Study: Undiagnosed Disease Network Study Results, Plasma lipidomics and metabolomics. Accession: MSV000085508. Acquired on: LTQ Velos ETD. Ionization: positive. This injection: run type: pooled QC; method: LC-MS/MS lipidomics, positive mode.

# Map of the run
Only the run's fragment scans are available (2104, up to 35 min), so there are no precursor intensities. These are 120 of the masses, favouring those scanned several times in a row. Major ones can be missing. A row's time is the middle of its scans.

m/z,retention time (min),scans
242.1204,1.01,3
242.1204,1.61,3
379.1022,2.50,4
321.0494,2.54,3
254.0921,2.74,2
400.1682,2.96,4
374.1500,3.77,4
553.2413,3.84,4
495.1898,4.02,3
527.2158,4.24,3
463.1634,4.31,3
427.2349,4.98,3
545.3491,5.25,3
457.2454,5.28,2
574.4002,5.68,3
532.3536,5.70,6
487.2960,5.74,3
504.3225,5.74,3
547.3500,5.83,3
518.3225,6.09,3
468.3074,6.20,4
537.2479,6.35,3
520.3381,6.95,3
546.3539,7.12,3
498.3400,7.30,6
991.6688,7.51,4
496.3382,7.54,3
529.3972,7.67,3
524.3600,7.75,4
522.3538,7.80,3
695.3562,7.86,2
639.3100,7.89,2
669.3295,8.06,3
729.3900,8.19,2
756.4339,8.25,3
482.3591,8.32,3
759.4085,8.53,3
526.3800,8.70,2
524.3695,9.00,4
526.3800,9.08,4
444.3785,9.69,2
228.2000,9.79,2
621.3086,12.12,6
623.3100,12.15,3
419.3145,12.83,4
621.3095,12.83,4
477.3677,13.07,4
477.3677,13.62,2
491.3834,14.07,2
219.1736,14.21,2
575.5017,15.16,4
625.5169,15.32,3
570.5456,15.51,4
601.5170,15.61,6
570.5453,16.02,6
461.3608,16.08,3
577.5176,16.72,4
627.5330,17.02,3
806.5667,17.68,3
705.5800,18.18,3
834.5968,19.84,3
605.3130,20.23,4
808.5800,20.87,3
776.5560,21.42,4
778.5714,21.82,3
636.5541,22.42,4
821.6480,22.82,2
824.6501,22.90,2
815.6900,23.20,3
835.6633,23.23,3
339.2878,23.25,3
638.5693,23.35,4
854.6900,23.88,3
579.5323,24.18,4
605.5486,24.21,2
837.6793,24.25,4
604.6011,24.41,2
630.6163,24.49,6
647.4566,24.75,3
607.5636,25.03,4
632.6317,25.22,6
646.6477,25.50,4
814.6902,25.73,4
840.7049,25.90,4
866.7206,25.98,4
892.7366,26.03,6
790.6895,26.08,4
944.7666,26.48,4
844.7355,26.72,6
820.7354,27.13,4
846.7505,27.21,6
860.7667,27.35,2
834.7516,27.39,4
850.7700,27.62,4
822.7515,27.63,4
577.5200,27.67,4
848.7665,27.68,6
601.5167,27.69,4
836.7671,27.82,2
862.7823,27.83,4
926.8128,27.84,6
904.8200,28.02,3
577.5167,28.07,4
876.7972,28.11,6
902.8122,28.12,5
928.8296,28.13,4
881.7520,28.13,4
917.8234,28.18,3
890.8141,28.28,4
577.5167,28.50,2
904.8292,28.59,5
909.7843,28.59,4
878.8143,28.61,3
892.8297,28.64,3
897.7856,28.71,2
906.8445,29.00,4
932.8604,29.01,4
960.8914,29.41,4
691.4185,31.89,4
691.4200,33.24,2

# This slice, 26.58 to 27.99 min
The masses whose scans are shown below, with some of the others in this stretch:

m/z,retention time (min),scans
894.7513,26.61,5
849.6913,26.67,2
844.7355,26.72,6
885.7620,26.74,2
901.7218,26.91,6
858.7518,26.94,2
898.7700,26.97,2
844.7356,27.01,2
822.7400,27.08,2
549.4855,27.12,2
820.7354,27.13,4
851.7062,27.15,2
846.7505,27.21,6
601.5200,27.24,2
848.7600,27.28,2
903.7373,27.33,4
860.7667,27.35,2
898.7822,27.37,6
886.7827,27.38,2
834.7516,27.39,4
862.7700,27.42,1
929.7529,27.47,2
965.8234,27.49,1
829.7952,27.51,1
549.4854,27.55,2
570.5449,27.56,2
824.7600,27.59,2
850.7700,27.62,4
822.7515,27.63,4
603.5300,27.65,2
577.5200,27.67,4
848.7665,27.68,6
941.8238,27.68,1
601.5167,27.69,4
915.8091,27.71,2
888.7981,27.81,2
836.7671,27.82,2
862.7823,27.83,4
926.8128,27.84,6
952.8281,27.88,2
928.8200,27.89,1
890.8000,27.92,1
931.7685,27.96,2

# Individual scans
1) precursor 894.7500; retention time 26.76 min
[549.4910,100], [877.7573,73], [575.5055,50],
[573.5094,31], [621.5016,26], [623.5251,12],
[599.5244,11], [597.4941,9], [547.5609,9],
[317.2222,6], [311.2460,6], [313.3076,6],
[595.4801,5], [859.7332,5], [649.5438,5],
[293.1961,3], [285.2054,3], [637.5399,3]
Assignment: Peaks explained: 623.5251 C38H71O6+, 599.5244 C36H71O6+, 573.5094 C34H69O6+. Ion formula probably C57H100NO6+. Confidence 0.90. Class: Glycerolipids.

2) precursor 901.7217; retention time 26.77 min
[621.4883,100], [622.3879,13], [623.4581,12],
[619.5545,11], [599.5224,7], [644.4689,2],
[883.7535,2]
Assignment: Ion formula probably C57H98NaO6+.

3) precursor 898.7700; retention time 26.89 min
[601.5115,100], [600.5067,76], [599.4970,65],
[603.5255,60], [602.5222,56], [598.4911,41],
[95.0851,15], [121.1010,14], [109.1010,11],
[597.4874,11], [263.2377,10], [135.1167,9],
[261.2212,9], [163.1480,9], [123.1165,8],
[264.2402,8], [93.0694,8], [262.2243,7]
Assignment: The ion is C57H102NO6+. The selected precursor is its M+2 isotope peak.

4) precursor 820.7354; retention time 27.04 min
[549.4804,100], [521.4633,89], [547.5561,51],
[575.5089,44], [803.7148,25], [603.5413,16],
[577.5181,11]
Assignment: Ion formula probably C51H98NO6+. A better scan would help confirm this.

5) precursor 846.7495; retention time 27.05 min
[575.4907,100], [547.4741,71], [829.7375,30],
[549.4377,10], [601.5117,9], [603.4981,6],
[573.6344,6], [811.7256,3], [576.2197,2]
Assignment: The ion is C53H100NO6+.

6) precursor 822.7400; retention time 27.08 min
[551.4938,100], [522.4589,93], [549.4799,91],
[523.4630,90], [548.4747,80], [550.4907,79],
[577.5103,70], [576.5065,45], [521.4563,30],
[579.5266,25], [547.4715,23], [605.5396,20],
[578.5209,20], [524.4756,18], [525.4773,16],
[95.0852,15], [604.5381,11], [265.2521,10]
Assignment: Ion formula probably C51H98NO6+. The selected precursor is its M+2 isotope peak.

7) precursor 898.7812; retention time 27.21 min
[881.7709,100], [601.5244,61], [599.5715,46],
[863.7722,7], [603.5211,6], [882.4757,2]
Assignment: Ion formula probably C57H104NO6+.

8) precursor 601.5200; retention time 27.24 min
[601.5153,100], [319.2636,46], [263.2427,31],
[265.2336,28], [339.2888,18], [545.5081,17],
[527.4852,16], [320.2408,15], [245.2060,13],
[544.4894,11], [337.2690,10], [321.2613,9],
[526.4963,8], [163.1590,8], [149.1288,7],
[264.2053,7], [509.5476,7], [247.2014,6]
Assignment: Ion formula probably C39H69O4+. A better scan would help confirm this.

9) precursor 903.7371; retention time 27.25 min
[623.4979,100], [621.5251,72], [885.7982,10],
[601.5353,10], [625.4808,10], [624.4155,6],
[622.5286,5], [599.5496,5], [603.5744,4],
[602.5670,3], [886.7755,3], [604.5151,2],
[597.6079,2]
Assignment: C57H100NaO6+; most likely C57H100O6 as [M+Na]+. No structure assigned. Confidence 0.89. Class: Glycerolipids. A better scan would help confirm this.

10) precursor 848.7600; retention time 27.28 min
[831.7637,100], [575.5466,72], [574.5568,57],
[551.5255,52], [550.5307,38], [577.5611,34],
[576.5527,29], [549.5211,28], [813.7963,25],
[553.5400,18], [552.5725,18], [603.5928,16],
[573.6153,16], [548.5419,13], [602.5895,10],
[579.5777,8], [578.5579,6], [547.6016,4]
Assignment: Ion formula probably C53H100NO6+. The selected precursor is its M+2 isotope peak.

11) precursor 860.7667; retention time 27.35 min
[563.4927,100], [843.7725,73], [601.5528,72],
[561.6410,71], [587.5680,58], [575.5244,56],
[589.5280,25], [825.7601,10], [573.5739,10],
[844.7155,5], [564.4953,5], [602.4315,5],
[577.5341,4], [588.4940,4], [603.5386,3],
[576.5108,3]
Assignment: Assigned product ions: 601.5528 C40H73O3+, 575.5244 C34H71O6+. Ion formula probably C54H102NO6+.

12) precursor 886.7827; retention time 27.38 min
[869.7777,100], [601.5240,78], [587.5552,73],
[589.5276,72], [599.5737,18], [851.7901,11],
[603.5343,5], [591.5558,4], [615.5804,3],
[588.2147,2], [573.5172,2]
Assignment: The ion is C56H104NO6+. Confidence 0.97. Class: Glycerolipids. A better scan would help confirm this.

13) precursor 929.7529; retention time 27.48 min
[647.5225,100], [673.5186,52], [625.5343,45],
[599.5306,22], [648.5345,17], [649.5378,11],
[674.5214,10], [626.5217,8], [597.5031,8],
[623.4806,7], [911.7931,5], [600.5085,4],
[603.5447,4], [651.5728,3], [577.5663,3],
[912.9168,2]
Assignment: C59H102NaO6+; most likely C59H102O6 as [M+Na]+. No structure assigned. Confidence 0.90. Class: Glycerolipids. A better scan would help confirm this.

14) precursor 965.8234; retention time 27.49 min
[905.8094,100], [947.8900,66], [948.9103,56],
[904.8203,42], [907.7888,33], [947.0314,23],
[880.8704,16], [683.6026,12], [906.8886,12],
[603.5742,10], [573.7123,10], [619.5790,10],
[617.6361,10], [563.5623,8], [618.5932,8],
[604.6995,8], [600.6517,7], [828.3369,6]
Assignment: Ion formula probably C61H109N2O6+. Another ion of the same compound would help confirm this.

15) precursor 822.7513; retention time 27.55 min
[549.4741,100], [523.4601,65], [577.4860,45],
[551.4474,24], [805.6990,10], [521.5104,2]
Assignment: Ion formula probably C51H100NO6+. Confidence 0.83.

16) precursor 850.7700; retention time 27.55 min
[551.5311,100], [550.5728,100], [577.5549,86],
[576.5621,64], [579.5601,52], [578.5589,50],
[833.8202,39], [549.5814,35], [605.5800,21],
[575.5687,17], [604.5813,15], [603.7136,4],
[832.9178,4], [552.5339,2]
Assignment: Ion formula probably C53H102NO6+. The selected precursor is its M+2 isotope peak.

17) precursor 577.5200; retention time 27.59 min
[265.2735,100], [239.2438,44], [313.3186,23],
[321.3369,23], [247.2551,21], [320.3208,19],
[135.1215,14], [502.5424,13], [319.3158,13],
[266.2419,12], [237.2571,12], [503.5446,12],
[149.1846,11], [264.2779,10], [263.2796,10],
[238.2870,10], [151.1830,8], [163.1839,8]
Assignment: The ion is C37H69O4+. A better scan would help confirm this.

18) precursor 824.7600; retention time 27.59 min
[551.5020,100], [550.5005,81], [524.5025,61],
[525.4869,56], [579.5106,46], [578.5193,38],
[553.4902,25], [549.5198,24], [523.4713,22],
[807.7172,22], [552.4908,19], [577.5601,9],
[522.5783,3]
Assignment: Ion formula probably C51H100NO6+. The selected precursor is its M+2 isotope peak.

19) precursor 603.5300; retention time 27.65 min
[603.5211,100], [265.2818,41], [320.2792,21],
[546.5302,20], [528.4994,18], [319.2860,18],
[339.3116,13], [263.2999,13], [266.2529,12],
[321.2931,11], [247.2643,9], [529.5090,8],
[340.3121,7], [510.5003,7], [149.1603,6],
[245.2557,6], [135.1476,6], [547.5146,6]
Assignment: Losses from the precursor: C2H5NO2 to 528.4994. No formula scored well. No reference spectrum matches.

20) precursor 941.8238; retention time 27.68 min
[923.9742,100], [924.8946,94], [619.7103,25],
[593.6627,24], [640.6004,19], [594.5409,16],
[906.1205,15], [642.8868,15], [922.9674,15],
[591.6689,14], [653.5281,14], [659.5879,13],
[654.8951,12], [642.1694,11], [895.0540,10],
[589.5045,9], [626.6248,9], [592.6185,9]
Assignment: The ion is C59H109N2O6+. Another ion of the same compound would help confirm this.

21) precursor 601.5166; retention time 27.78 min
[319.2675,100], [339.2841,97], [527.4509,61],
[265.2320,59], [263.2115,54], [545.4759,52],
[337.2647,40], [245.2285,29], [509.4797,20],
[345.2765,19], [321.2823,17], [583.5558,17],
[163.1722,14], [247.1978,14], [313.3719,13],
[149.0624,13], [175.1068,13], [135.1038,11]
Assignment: Ion formula probably C39H69O4+.

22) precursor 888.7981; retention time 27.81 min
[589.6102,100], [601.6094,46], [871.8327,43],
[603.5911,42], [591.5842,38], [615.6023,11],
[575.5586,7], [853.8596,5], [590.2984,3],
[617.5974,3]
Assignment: The ion is C56H106NO6+. A better scan would help confirm this.

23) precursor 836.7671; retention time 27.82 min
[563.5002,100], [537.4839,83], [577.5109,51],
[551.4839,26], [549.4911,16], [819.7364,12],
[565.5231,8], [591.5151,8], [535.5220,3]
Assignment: Ion formula probably C52H102NO6+. A better scan would help confirm this.

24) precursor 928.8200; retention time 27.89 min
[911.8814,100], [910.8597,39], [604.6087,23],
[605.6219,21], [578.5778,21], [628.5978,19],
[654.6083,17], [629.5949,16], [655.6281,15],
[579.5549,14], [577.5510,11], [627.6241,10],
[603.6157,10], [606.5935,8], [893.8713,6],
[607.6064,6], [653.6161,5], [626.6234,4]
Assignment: Ion formula probably C59H108NO6+. The selected precursor is its M+2 isotope peak.

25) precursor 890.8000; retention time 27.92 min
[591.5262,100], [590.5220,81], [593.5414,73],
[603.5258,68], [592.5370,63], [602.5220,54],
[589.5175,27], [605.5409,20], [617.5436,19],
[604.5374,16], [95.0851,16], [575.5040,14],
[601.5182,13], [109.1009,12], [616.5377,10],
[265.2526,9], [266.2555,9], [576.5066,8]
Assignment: By mass alone: 109.1009 C8H13+, 95.0851 C7H11+. No formula scored well. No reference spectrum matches.

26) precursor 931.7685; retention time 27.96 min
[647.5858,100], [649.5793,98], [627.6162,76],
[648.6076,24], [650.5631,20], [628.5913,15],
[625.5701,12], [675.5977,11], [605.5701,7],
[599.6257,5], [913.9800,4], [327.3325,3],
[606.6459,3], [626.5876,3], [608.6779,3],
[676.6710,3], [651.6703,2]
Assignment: The ion is C59H104NaO6+. A better scan would help confirm this.

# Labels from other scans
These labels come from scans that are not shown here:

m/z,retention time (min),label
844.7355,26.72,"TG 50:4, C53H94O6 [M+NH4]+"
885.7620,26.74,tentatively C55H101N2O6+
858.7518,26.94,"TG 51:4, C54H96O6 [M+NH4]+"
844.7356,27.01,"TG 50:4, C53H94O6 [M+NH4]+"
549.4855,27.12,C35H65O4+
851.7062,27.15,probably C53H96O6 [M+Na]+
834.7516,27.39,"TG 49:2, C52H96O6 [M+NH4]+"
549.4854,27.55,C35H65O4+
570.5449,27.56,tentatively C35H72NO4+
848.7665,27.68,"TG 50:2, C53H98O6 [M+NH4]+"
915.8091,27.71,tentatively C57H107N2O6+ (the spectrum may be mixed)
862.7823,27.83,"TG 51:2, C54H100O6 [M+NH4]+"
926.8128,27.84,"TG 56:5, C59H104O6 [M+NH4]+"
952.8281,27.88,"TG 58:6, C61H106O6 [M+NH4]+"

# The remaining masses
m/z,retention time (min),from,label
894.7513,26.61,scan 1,tentatively C57H100NO6+
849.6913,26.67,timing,probably [M+Na]+ of the molecule that gives 844.7355 (TG 50:4)
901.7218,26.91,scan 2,tentatively C57H98NaO6+
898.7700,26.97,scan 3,perhaps an isotope peak of C57H102NO6+
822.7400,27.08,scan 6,perhaps an isotope peak of C51H98NO6+
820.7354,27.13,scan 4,tentatively C51H98NO6+
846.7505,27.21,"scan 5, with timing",probably [M+NH4]+ of the molecule that gives 851.7062 (C53H96O6)
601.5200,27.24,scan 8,tentatively C39H69O4+
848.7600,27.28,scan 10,perhaps an isotope peak of C53H100NO6+
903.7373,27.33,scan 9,probably C57H100O6 [M+Na]+
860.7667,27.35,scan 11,tentatively C54H102NO6+
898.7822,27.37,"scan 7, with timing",probably [M+NH4]+ of the molecule that gives 903.7373 (C57H100O6)
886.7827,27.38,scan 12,probably C56H104NO6+
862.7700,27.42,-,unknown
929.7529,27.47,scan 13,probably C59H102O6 [M+Na]+
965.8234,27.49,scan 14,tentatively C61H109N2O6+
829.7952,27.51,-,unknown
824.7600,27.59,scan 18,perhaps an isotope peak of C51H100NO6+
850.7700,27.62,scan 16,perhaps an isotope peak of C53H102NO6+
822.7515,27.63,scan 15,tentatively C51H100NO6+
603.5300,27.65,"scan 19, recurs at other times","unknown (perhaps background, or a peak's tail)"
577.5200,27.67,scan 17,probably C37H69O4+
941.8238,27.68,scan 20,probably C59H109N2O6+
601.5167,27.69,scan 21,tentatively C39H69O4+
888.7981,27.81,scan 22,probably C56H106NO6+
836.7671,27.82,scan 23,tentatively C52H102NO6+
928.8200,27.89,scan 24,perhaps an isotope peak of C59H108NO6+
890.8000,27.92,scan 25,unknown
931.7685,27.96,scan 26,probably C59H104NaO6+

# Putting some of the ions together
- At 26.72 min, 2 masses probably come from one molecule, TG 50:4 (C53H94O6): 844.7355 [M+NH4]+ and 849.6913 [M+Na]+.
- At 27.15 min, 2 masses probably come from one molecule, C53H96O6: 851.7062 [M+Na]+ and 846.7505 [M+NH4]+.
- At 27.33 min, 2 masses probably come from one molecule, C57H100O6: 903.7373 [M+Na]+ and 898.7822 [M+NH4]+.